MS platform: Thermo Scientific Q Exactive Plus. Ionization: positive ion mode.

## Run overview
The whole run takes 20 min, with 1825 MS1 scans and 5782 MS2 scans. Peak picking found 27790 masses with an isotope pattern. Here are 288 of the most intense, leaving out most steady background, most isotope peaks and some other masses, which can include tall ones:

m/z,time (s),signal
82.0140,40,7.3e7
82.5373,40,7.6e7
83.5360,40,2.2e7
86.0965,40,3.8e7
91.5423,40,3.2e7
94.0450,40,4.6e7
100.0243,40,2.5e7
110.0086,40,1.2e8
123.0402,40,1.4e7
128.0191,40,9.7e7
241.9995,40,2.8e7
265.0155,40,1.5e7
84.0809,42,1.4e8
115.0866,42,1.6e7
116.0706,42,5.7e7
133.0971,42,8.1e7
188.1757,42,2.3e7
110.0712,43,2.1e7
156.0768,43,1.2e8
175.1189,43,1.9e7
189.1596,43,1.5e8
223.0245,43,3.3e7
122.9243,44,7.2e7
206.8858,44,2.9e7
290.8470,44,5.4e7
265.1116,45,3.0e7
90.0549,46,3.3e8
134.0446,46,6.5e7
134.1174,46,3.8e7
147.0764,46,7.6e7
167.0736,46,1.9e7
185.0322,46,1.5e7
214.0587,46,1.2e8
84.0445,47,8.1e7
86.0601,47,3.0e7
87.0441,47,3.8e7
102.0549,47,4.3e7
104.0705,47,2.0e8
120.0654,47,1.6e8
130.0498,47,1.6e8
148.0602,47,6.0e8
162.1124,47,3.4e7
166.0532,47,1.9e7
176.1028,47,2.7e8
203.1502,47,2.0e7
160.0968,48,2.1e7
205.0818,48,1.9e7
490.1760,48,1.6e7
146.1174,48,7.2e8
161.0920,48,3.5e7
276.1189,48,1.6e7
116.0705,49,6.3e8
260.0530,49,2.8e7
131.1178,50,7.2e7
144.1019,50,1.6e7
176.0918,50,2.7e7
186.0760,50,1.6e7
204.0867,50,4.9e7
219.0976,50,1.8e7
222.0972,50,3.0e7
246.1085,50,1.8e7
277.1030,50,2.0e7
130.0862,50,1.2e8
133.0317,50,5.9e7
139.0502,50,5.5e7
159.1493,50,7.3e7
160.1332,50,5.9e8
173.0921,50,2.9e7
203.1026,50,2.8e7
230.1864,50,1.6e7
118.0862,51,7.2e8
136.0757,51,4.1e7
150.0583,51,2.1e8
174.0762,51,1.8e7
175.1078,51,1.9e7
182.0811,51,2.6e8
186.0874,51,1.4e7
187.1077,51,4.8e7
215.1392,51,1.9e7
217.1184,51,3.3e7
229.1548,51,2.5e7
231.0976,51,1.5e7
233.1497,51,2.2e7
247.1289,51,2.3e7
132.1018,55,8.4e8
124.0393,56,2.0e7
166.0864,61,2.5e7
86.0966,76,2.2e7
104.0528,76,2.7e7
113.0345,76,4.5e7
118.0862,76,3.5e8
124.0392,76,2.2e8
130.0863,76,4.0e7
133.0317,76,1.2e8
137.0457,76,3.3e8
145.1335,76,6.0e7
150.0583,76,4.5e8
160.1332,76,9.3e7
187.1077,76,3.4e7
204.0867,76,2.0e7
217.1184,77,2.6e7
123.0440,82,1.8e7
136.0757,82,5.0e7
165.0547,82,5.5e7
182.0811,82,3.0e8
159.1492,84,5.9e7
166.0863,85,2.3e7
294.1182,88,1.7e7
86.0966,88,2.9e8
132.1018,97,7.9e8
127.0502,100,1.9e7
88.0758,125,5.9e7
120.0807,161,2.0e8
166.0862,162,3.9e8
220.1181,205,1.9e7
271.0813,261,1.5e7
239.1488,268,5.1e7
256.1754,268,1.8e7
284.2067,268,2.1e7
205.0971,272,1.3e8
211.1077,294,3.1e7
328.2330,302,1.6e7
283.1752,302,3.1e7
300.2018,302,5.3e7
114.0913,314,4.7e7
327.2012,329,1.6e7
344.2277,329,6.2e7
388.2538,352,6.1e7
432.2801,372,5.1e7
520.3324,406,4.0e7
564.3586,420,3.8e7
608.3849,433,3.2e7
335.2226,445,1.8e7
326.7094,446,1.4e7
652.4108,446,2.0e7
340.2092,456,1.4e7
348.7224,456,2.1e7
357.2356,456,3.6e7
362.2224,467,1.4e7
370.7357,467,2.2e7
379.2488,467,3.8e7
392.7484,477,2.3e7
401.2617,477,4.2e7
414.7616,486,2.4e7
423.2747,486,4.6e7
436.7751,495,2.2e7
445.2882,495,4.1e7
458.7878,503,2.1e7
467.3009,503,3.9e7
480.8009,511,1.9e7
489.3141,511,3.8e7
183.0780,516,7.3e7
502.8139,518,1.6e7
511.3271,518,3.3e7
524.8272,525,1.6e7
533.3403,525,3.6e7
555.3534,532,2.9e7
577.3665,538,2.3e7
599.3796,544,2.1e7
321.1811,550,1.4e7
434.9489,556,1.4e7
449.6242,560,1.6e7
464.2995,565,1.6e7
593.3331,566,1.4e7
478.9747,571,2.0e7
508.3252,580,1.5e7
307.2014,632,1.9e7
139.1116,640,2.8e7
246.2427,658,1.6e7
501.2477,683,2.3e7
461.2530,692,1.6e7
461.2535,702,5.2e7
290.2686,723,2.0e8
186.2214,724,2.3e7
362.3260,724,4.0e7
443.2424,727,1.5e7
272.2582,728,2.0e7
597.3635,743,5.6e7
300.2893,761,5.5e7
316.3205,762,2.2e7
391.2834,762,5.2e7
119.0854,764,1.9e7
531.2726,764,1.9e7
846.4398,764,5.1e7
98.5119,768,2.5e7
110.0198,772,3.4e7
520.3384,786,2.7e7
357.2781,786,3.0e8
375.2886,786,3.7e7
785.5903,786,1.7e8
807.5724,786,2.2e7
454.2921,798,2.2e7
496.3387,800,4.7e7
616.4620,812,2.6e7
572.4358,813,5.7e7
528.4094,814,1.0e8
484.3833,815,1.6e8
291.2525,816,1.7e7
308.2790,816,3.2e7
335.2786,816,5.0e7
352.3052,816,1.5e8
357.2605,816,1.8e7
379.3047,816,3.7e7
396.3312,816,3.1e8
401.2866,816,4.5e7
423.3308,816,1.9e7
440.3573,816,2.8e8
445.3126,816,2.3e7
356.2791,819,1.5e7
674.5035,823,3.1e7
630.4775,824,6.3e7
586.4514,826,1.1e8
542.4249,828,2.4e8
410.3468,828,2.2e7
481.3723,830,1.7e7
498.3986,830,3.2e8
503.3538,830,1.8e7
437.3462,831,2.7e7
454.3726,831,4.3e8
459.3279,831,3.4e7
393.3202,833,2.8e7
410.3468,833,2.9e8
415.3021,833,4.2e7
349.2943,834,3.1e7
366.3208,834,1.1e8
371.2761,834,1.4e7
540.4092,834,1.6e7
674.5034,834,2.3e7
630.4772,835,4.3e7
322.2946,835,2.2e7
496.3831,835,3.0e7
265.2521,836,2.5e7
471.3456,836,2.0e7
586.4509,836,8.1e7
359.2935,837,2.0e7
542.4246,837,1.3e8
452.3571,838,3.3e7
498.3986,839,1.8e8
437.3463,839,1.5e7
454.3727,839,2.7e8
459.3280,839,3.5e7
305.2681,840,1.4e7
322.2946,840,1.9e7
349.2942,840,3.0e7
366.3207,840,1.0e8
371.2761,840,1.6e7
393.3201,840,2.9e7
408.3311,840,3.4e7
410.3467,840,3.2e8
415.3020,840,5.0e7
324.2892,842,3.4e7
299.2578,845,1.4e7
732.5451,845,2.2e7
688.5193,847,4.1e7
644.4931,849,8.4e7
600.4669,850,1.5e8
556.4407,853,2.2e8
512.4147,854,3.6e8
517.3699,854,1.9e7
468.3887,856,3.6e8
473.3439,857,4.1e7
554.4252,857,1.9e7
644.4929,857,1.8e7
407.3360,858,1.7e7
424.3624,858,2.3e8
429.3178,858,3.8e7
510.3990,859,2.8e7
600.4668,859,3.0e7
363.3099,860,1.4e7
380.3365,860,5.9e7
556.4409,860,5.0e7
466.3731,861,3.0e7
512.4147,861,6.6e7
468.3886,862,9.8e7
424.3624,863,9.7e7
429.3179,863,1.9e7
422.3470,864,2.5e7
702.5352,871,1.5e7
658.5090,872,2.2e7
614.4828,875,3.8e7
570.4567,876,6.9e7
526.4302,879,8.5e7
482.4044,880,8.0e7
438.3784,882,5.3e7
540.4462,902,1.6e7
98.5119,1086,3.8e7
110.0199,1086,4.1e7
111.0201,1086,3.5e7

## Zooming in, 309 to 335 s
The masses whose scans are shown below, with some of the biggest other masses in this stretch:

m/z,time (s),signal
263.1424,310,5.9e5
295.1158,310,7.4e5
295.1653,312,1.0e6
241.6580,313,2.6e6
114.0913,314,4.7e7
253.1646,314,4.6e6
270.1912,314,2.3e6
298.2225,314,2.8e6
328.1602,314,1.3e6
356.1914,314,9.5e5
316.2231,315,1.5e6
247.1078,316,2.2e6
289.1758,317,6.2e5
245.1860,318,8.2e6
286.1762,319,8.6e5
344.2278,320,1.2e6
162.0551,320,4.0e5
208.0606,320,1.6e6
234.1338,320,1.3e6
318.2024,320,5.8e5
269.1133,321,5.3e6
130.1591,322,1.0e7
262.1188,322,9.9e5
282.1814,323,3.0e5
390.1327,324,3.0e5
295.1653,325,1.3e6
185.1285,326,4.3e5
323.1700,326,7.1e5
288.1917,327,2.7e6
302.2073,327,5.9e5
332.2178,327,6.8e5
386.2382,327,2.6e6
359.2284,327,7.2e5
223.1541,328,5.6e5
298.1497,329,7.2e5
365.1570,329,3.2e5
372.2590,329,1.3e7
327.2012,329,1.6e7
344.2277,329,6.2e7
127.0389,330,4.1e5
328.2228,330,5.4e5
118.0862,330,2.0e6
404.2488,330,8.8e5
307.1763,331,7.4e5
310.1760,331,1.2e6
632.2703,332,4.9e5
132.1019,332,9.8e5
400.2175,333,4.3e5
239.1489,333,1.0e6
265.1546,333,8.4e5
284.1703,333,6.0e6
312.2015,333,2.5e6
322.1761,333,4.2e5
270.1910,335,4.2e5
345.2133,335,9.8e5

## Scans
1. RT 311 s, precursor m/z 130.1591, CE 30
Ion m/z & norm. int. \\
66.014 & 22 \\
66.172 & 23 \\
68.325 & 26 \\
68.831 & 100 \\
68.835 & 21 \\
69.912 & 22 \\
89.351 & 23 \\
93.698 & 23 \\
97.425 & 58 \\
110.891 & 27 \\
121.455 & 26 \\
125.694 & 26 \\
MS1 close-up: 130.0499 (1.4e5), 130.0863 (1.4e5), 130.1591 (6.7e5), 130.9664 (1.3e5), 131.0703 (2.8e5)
Composition C8H20N+; not identified further. Much of the strong signal is not assigned to this ion.

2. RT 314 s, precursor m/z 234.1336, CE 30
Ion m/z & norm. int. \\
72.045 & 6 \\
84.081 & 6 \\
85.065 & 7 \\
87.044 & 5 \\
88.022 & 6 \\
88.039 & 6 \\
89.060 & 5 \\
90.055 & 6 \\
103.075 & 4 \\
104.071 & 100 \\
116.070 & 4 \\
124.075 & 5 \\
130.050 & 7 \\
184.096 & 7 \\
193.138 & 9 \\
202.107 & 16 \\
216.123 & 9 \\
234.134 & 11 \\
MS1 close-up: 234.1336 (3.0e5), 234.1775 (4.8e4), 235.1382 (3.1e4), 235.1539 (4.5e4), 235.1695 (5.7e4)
[M+H]+ of C10H19NO5; best candidate, uncertain: Methyl pantothenate, COC(=O)CCNC(=O)C(O)C(C)(C)CO. (p = 0.62). Class: Carboxylic acids and derivatives.
Assigned peaks: 72.045 C3H6NO+ (C7H14O4 lost); 84.081 C5H10N+ (C5H10O5 lost); 85.065 C5H9O+ (C5H11NO4 lost); 87.044 C4H7O2+ (C6H13NO3 lost); 88.039 C3H6NO2+ (C7H14O3 lost); 89.060 C4H9O2+ (C6H11NO3 lost); 90.055 C3H8NO2+ (C7H12O3 lost); 103.075 C5H11O2+ (C5H9NO3 lost); 104.071 C4H10NO2+ (C6H10O3 lost); 116.070 C5H10NO2+ (C5H10O3 lost); 124.075 C7H10NO+; 130.050 C5H8NO3+ (C5H12O2 lost); 184.096 C9H14NO3+; 202.107 C9H16NO4+ (CH4O lost); 216.123 C10H18NO4+ (H2O lost); 234.134 precursor
Possible structures for C10H19NO5 [M+H]+ (probability): 62% Methyl pantothenate, COC(=O)CCNC(=O)C(O)C(C)(C)CO; 38% other

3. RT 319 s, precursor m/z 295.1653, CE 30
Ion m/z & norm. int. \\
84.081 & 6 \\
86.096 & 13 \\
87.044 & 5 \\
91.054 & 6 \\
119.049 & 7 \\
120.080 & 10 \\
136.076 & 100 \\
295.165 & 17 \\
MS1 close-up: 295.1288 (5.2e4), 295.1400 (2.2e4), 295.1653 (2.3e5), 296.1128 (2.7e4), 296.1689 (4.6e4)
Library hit: H-Tyr-Leu-OH; C15H22N2O4; [M+H]+; CC(C)CC(NC(=O)C(N)Cc1ccc(O)cc1)C(=O)O. Alternative with the same formula: H-Tyr-Ile-OH (CCC(C)C(NC(=O)C(N)Cc1ccc(O)cc1)C(=O)O). Compound class: Organic acids and derivatives / Carboxylic acids and derivatives.
Assigned peaks: 84.081 C5H10N+; 86.096 C5H12N+; 91.054 C7H7+; 119.049 C8H7O+ (C7H16N2O3 lost); 120.080 C8H10N+ (C7H13NO4 lost); 136.076 C8H10NO+ (C7H13NO3 lost); 295.165 precursor

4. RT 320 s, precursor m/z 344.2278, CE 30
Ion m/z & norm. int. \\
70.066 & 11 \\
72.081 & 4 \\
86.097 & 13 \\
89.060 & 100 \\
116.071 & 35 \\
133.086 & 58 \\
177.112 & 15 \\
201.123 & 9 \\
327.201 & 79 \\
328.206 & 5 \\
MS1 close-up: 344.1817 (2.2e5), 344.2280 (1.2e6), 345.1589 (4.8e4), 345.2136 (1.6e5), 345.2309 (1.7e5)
Composition C14H34NO8+; not identified further. (p = 1.00). Class: Organooxygen compounds.
Assigned peaks: 89.060 C4H9O2+; 177.112 C8H17O4+; 327.201 C14H31O8+ (NH3 lost)

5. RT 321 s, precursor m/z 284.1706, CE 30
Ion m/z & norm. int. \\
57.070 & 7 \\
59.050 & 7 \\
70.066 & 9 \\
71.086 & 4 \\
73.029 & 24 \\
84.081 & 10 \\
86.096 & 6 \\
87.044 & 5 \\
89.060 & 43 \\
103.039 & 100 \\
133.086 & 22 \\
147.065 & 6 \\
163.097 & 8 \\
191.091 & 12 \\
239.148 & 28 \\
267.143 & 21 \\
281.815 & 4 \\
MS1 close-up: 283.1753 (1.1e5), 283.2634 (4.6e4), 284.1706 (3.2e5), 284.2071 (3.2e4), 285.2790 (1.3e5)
Composition C11H26NO7+; not identified further. (p = 0.95). Class: Carboxylic acids and derivatives.
Assigned peaks: 57.070 C4H9+; 59.050 C3H7O+; 71.086 C5H11+; 73.029 C3H5O2+; 87.044 C4H7O2+; 89.060 C4H9O2+ (C7H17NO5 lost); 103.039 C4H7O3+; 147.065 C6H11O4+; 163.097 C7H15O4+ (C4H11NO3 lost); 191.091 C8H15O5+; 239.148 C10H23O6+ (CH3NO lost); 267.143 C11H23O7+ (NH3 lost)

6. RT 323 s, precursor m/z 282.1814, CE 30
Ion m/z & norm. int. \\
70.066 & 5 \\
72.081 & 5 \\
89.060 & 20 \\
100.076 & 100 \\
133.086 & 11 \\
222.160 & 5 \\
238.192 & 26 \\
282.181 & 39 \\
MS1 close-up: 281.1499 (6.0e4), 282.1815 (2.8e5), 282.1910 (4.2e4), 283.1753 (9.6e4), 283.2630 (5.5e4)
Composition C14H24N3O3+; not identified further. (p = 0.98).
Assigned peaks: 70.066 C4H8N+; 72.081 C4H10N+; 100.076 C5H10NO+ (C9H14N2O2 lost); 222.160 C12H20N3O+ (C2H4O2 lost); 238.192 C13H24N3O+ (CO2 lost); 282.181 precursor

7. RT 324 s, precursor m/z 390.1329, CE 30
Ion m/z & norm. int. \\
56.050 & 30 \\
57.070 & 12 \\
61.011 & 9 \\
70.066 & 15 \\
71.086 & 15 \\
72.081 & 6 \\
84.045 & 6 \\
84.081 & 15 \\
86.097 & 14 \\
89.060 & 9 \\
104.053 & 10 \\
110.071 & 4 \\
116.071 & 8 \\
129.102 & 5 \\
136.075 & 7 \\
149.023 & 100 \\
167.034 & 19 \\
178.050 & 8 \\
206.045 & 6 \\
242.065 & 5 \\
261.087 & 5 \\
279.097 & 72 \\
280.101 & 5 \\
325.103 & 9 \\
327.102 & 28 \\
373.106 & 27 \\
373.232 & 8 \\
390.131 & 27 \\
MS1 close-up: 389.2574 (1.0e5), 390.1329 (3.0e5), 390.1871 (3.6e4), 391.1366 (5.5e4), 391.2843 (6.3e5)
Formula only (level 4): ion C15H24N3O7S+; adduct uncertain.
Assigned peaks: 56.050 C3H6N+; 57.070 C4H9+; 61.011 C2H5S+; 70.066 C4H8N+; 71.086 C5H11+; 72.081 C4H10N+; 84.045 C4H6NO+; 84.081 C5H10N+; 86.097 C5H12N+; 89.060 C4H9O2+; 104.053 C4H10NS+; 110.071 C5H8N3+; 116.071 C5H10NO2+; 129.102 C6H13N2O+; 136.075 C8H10NO+; 149.023 C8H5O3+; 167.034 C8H7O4+; 178.050 C9H8NO3+; 206.045 C10H8NO4+; 242.065 C10H12NO6+ (C5H12N2OS lost); 261.087 C13H13N2O4+; 279.097 C13H15N2O5+; 325.103 C14H17N2O7+; 327.102 C14H19N2O5S+ (CH5NO2 lost); 373.106 C15H21N2O7S+ (NH3 lost); 390.131 precursor

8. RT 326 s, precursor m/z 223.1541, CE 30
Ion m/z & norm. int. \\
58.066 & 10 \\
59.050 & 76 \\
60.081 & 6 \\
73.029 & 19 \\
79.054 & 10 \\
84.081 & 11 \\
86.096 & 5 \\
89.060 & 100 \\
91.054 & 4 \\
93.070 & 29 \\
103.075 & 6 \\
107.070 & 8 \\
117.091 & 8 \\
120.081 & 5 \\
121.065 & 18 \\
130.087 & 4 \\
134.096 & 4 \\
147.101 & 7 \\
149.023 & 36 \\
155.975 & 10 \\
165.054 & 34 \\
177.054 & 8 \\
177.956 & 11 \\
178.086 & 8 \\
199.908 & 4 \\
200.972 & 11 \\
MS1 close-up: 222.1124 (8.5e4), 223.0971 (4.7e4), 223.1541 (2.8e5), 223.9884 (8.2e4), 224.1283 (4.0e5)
Fragments with one fitting formula: 147.101 C7H15O3+, 117.091 C6H13O2+, 107.070 C4H11O3+, 103.075 C5H11O2+, 89.060 C4H9O2+, 84.081 C5H10N+, 60.081 C3H10N+, 59.050 C3H7O+, 58.066 C3H8N+.

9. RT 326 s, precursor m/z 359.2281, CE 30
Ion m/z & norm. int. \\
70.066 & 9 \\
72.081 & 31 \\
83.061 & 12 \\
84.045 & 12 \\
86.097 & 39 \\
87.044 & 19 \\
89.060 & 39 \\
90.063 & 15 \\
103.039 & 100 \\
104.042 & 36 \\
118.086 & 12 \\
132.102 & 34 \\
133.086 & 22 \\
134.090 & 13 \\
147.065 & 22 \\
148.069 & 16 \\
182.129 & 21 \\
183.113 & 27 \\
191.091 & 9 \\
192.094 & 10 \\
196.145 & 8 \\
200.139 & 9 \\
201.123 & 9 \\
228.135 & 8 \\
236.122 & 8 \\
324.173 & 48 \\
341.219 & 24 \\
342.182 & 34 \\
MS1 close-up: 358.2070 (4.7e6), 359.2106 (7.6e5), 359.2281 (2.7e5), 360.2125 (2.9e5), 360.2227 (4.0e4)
Tentative composition C16H31N4O5+. The call may need more than this one scan. (p = 0.73) The spectrum may be mixed.
Assigned peaks: 70.066 C4H8N+; 72.081 C4H10N+; 83.061 C4H7N2+; 84.045 C4H6NO+; 86.097 C5H12N+; 87.044 C4H7O2+; 89.060 C4H9O2+; 103.039 C4H7O3+; 118.086 C5H12NO2+; 132.102 C6H14NO2+; 147.065 C6H11O4+; 182.129 C9H16N3O+ (C7H15NO4 lost); 183.113 C9H15N2O2+ (C7H16N2O3 lost); 191.091 C8H15O5+ (C8H16N4 lost); 196.145 C10H18N3O+ (C6H13NO4 lost); 200.139 C9H18N3O2+ (C7H13NO3 lost); 201.123 C9H17N2O3+ (C7H14N2O2 lost); 228.135 C10H18N3O3+ (C6H13NO2 lost); 341.219 C16H29N4O4+ (H2O lost)
Possible structures for C16H30N4O5 [M+H]+ (probability): 10% Gln-Val-Leu, CC(C)CC(NC(=O)C(NC(=O)C(N)CCC(N)=O)C(C)C)C(=O)O; 90% other

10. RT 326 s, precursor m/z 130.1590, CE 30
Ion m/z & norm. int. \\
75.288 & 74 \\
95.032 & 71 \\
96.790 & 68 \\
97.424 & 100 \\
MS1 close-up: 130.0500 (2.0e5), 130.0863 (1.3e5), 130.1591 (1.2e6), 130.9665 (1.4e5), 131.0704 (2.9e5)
Tentative composition C8H20N+. A better scan would help confirm this. Much of the strong signal is not assigned to this ion.

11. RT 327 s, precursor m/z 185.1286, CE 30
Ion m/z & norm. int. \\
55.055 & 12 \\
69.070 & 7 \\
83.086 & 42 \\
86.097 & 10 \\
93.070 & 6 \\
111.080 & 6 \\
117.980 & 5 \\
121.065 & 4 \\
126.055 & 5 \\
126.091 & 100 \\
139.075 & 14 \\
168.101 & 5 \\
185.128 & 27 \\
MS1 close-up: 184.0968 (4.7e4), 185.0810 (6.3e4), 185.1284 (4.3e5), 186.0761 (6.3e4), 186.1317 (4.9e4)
Composition C9H17N2O2+; not identified further. (p = 0.94).
Assigned peaks: 55.055 C4H7+ (C5H10N2O2 lost); 69.070 C5H9+ (C4H8N2O2 lost); 83.086 C6H11+ (C3H6N2O2 lost); 86.097 C5H12N+ (C4H5NO2 lost); 93.070 C7H9+ (C2H8N2O2 lost); 111.080 C7H11O+ (C2H6N2O lost); 121.065 C8H9O+; 126.055 C6H8NO2+ (C3H9N lost); 126.091 C7H12NO+ (C2H5NO lost); 139.075 C8H11O2+ (CH6N2 lost); 168.101 C9H14NO2+ (NH3 lost); 185.128 precursor

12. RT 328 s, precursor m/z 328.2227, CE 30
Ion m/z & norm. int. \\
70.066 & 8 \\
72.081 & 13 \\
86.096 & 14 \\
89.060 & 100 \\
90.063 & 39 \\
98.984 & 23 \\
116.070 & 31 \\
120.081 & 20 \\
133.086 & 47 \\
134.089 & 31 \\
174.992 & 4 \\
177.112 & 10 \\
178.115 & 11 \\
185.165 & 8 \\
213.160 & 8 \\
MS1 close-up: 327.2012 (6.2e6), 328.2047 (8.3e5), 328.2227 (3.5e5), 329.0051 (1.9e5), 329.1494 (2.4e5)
Likely formula C16H29N3O4 ([M+H]+, ion C16H30N3O4+). (p = 0.96).
Assigned peaks: 70.066 C4H8N+; 72.081 C4H10N+; 86.096 C5H12N+; 116.070 C5H10NO2+; 120.081 C8H10N+; 185.165 C10H21N2O+ (C6H9NO3 lost); 213.160 C11H21N2O2+ (C5H9NO2 lost)

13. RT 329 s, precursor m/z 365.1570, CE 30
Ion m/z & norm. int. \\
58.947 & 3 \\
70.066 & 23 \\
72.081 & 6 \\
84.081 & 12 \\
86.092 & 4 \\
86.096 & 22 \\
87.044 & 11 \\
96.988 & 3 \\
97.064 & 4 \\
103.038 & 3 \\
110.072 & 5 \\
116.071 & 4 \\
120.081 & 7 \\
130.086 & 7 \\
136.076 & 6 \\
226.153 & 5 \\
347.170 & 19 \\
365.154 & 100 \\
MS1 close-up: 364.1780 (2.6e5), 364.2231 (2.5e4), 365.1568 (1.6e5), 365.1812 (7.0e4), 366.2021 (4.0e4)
Fragments with one fitting formula: 136.076 C8H10NO+, 120.081 C8H10N+, 116.071 C5H10NO2+, 103.038 C4H7O3+, 87.044 C4H7O2+, 86.096 C5H12N+, 84.081 C5H10N+, 72.081 C4H10N+, 70.066 C4H8N+.

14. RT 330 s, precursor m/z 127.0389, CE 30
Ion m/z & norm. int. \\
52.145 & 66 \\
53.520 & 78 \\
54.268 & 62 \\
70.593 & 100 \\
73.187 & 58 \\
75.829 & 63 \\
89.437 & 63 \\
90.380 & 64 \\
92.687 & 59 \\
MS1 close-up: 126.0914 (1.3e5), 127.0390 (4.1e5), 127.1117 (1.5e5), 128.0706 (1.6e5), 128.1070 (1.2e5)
Tentative composition C6H7O3+. This ion alone may not settle the call. Much of the strong signal is not assigned to this ion.

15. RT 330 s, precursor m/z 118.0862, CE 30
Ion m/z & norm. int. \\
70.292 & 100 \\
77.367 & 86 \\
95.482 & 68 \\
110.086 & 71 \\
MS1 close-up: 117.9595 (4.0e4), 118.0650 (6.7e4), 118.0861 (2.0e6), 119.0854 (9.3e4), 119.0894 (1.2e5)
Tentative composition C5H12NO2+. A better scan would help confirm this. Much of the strong signal is not assigned to this ion.

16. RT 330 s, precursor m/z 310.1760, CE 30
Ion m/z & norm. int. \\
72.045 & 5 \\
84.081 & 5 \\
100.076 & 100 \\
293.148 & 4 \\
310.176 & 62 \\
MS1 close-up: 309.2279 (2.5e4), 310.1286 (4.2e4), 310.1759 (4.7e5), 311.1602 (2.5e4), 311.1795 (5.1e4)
Tentative composition C15H24N3O4+. (p = 0.66).
Assigned peaks: 72.045 C3H6NO+; 84.081 C5H10N+; 100.076 C5H10NO+; 310.176 precursor
Possible structures (probability): 10% 2-amino-4-methoxy-5-(3-morpholin-4-ylpropoxy)benzamide, COc1cc(N)c(C(N)=O)cc1OCCCN1CCOCC1 as [M+H]+; 9% 2-[(2-morpholin-4-ylacetyl)amino]-3-phenylpropanoic acid, O=C(CN1CCOCC1)NC(Cc1ccccc1)C(=O)O as [M+NH4]+; 81% other

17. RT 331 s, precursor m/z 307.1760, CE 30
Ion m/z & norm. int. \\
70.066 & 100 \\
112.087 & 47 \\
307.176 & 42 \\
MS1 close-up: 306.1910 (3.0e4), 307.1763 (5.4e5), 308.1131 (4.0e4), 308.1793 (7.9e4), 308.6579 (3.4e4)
Ranked ion formulas (unconfirmed): C15H23N4O3+ 0.86. The first would be C15H22N4O3 as [M+H]+. Under C15H23N4O3+: fragment formulas: 112.087 C5H10N3+, 70.066 C4H8N+.

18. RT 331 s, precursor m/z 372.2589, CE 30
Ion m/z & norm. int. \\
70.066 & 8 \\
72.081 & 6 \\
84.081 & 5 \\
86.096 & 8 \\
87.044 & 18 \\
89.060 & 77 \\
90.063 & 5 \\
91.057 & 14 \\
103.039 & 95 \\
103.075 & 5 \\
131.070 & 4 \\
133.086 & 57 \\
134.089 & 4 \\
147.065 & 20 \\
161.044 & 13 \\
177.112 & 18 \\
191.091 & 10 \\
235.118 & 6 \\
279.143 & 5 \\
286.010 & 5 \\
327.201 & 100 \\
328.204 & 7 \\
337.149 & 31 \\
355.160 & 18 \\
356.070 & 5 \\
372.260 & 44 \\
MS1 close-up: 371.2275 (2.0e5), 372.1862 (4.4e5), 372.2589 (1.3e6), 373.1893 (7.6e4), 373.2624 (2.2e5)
Likely formula C16H34O8 ([M+NH4]+, ion C16H38NO8+). (p = 0.79). Class: Organooxygen compounds.
Assigned peaks: 87.044 C4H7O2+; 89.060 C4H9O2+; 103.039 C4H7O3+; 103.075 C5H11O2+; 131.070 C6H11O3+; 147.065 C6H11O4+; 161.044 C6H9O5+; 177.112 C8H17O4+; 191.091 C8H15O5+; 327.201 C14H31O8+ (C2H7N lost); 372.260 precursor

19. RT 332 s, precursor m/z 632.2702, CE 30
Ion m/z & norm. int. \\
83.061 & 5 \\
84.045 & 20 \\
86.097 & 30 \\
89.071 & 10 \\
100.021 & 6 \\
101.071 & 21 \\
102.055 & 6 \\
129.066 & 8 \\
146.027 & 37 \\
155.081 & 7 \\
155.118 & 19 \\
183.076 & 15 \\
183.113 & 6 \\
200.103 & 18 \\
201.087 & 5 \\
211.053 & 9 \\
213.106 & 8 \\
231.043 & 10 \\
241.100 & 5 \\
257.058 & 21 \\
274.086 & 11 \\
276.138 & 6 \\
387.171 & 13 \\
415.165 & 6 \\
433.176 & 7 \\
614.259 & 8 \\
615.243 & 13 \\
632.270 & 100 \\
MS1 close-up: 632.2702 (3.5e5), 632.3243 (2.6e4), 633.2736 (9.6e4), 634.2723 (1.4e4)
Losses from the precursor: NH3 to 615.243, H2O to 614.259. Fragments with one fitting formula: 155.081 C7H11N2O2+, 129.066 C5H9N2O2+, 102.055 C4H8NO2+, 101.071 C4H9N2O+, 89.071 C3H9N2O+, 86.097 C5H12N+, 84.045 C4H6NO+, 83.061 C4H7N2+. Ranked ion formulas (unconfirmed): C24H46N3O14S+ 0.13.

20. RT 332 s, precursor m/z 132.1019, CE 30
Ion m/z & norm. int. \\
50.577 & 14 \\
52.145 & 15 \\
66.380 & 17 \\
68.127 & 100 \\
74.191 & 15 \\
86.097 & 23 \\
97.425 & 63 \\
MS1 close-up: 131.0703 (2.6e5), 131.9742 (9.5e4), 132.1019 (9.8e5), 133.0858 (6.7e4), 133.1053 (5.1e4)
Composition C6H14NO2+; not identified further. A better scan would help confirm this. Much of the strong signal is not assigned to this ion.

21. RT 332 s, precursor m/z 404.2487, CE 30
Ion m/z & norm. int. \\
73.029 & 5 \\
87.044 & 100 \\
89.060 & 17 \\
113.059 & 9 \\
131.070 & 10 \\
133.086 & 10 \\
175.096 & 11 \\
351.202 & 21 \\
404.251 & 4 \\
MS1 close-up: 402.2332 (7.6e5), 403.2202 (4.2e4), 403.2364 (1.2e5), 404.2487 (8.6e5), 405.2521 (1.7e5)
Tentative composition C16H38NO10+. This ion alone may not settle the call. (p = 0.87).
Assigned peaks: 73.029 C3H5O2+; 87.044 C4H7O2+; 89.060 C4H9O2+; 113.059 C6H9O2+; 131.070 C6H11O3+; 175.096 C8H15O4+; 351.202 C16H31O8+ (2 H2O + NH3 lost); 404.251 precursor

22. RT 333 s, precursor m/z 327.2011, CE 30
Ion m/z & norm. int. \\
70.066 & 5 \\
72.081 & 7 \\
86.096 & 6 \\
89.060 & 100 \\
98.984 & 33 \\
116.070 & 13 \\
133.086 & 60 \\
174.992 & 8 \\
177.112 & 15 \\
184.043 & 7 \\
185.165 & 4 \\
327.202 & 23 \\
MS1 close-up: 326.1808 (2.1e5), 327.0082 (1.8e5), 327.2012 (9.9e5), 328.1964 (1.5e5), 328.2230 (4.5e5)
Best structure, with high confidence: heptaethylene glycol, OCCOCCOCCOCCOCCOCCOCCO (C14H30O8, [M+H]+). (p = 0.94). Class: Organooxygen compounds.
Assigned peaks: 89.060 C4H9O2+ (*CCOCCO); 177.112 C8H17O4+ (*CCOCCOCCOCCO); 327.202 precursor
Possible structures for C14H30O8 [M+H]+ (probability): 94% heptaethylene glycol, OCCOCCOCCOCCOCCOCCOCCO; 6% other

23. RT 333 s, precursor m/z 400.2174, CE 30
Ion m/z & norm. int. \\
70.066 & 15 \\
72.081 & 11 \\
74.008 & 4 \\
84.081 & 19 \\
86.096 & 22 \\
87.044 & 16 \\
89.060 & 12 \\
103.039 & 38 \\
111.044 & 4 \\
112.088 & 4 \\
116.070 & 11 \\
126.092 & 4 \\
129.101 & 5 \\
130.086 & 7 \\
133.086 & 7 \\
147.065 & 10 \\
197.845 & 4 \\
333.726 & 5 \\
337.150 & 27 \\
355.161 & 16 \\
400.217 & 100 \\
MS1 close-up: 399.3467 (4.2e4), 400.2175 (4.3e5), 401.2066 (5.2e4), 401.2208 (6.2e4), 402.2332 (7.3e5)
Tentative composition C16H34NO10+. (p = 0.75).
Assigned peaks: 87.044 C4H7O2+; 89.060 C4H9O2+; 103.039 C4H7O3+; 111.044 C6H7O2+; 147.065 C6H11O4+; 337.150 C14H25O9+; 355.161 C14H27O10+ (C2H7N lost); 400.217 precursor

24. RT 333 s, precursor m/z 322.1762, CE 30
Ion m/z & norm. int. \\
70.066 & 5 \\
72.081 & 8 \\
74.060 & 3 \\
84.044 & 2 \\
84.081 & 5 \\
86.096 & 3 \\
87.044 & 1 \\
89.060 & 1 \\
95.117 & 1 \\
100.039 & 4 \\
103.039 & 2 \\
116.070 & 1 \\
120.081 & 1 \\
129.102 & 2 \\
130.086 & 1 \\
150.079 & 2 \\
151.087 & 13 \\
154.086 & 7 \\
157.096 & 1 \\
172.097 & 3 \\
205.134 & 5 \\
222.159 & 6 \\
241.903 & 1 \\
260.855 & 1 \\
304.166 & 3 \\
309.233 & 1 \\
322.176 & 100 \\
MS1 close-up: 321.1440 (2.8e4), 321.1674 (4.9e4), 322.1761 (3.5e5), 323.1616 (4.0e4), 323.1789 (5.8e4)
Tentative composition C16H24N3O4+. (p = 0.79).
Assigned peaks: 70.066 C4H8N+; 72.081 C4H10N+; 74.060 C3H8NO+; 84.044 C4H6NO+; 84.081 C5H10N+; 86.096 C5H12N+; 87.044 C4H7O2+; 100.039 C4H6NO2+; 103.039 C4H7O3+; 116.070 C5H10NO2+; 120.081 C8H10N+; 129.102 C6H13N2O+ (C10H11NO3 lost); 130.086 C6H12NO2+ (C10H12N2O2 lost); 150.079 C8H10N2O+•; 151.087 C8H11N2O+ (C8H13NO3 lost); 154.086 C8H12NO2+ (C8H12N2O2 lost); 172.097 C8H14NO3+ (C8H10N2O lost); 205.134 C12H17N2O+ (C4H7NO3 lost); 222.159 C12H20N3O+ (C4H4O3 lost); 304.166 C16H22N3O3+ (H2O lost); 322.176 precursor

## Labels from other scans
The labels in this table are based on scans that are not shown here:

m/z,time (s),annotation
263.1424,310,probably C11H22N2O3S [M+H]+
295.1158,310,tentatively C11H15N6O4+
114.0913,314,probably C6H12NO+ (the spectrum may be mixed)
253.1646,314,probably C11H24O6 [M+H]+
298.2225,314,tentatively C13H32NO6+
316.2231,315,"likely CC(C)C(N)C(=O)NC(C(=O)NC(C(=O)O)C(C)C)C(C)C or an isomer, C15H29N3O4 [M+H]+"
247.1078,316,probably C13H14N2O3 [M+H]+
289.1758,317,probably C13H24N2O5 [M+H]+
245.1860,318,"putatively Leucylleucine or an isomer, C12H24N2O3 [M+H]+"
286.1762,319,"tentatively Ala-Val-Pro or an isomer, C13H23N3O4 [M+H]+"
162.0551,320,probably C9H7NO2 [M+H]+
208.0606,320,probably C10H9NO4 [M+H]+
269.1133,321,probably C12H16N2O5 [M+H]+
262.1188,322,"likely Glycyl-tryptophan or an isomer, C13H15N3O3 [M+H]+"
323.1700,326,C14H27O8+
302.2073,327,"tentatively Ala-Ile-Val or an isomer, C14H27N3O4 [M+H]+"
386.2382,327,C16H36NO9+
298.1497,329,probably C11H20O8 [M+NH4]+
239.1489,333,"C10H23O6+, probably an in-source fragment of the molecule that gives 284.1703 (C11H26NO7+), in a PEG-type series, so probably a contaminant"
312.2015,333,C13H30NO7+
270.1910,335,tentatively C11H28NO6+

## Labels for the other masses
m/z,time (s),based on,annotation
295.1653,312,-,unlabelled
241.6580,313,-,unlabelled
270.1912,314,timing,probably [M+NH4]+ of the molecule that gives 253.1646 (C11H24O6)
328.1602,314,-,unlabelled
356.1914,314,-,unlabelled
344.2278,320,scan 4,C14H34NO8+
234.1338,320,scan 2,"tentatively Methyl pantothenate, C10H19NO5 [M+H]+"
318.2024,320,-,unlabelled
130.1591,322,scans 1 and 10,probably C8H20N+ (the spectrum may be mixed)
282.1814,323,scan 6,C14H24N3O3+
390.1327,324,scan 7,C15H24N3O7S+
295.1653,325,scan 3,"putatively H-Tyr-Leu-OH or an isomer, C15H22N2O4 [M+H]+"
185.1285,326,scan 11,C9H17N2O2+
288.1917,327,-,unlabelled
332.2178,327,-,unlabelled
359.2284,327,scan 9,tentatively C16H31N4O5+ (the spectrum may be mixed)
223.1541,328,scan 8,unlabelled
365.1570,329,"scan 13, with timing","probably [M+K]+ of the molecule that gives 327.2012 (heptaethylene glycol), usually a lab contaminant"
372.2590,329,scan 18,"probably C16H34O8 [M+NH4]+, in a PEG-type series, so probably a contaminant"
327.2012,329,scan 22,"heptaethylene glycol, C14H30O8 [M+H]+, usually a lab contaminant"
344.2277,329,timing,"probably [M+NH4]+ of the molecule that gives 327.2012 (heptaethylene glycol), usually a lab contaminant"
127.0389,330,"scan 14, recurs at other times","tentatively C6H7O3+ (the spectrum may be mixed) (perhaps background, or a peak's tail)"
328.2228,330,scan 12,probably C16H29N3O4 [M+H]+
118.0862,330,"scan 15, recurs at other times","tentatively C5H12NO2+ (the spectrum may be mixed) (perhaps background, or a peak's tail)"
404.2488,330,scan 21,tentatively C16H38NO10+
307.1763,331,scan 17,unlabelled
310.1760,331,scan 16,tentatively C15H24N3O4+
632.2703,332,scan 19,unlabelled
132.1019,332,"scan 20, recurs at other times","probably C6H14NO2+ (the spectrum may be mixed) (perhaps background, or a peak's tail)"
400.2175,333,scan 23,tentatively C16H34NO10+
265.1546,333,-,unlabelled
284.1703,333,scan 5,"C11H26NO7+, in a PEG-type series, so probably a contaminant"
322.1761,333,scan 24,tentatively C16H24N3O4+
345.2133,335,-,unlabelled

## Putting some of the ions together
- At 314 s, 2 masses probably come from one molecule, C11H24O6: 253.1646 [M+H]+ and 270.1912 [M+NH4]+.
- At 329 s, 3 masses probably come from one molecule, heptaethylene glycol (C14H30O8), usually a lab contaminant: 327.2012 [M+H]+, 344.2277 [M+NH4]+ and 365.1570 [M+K]+.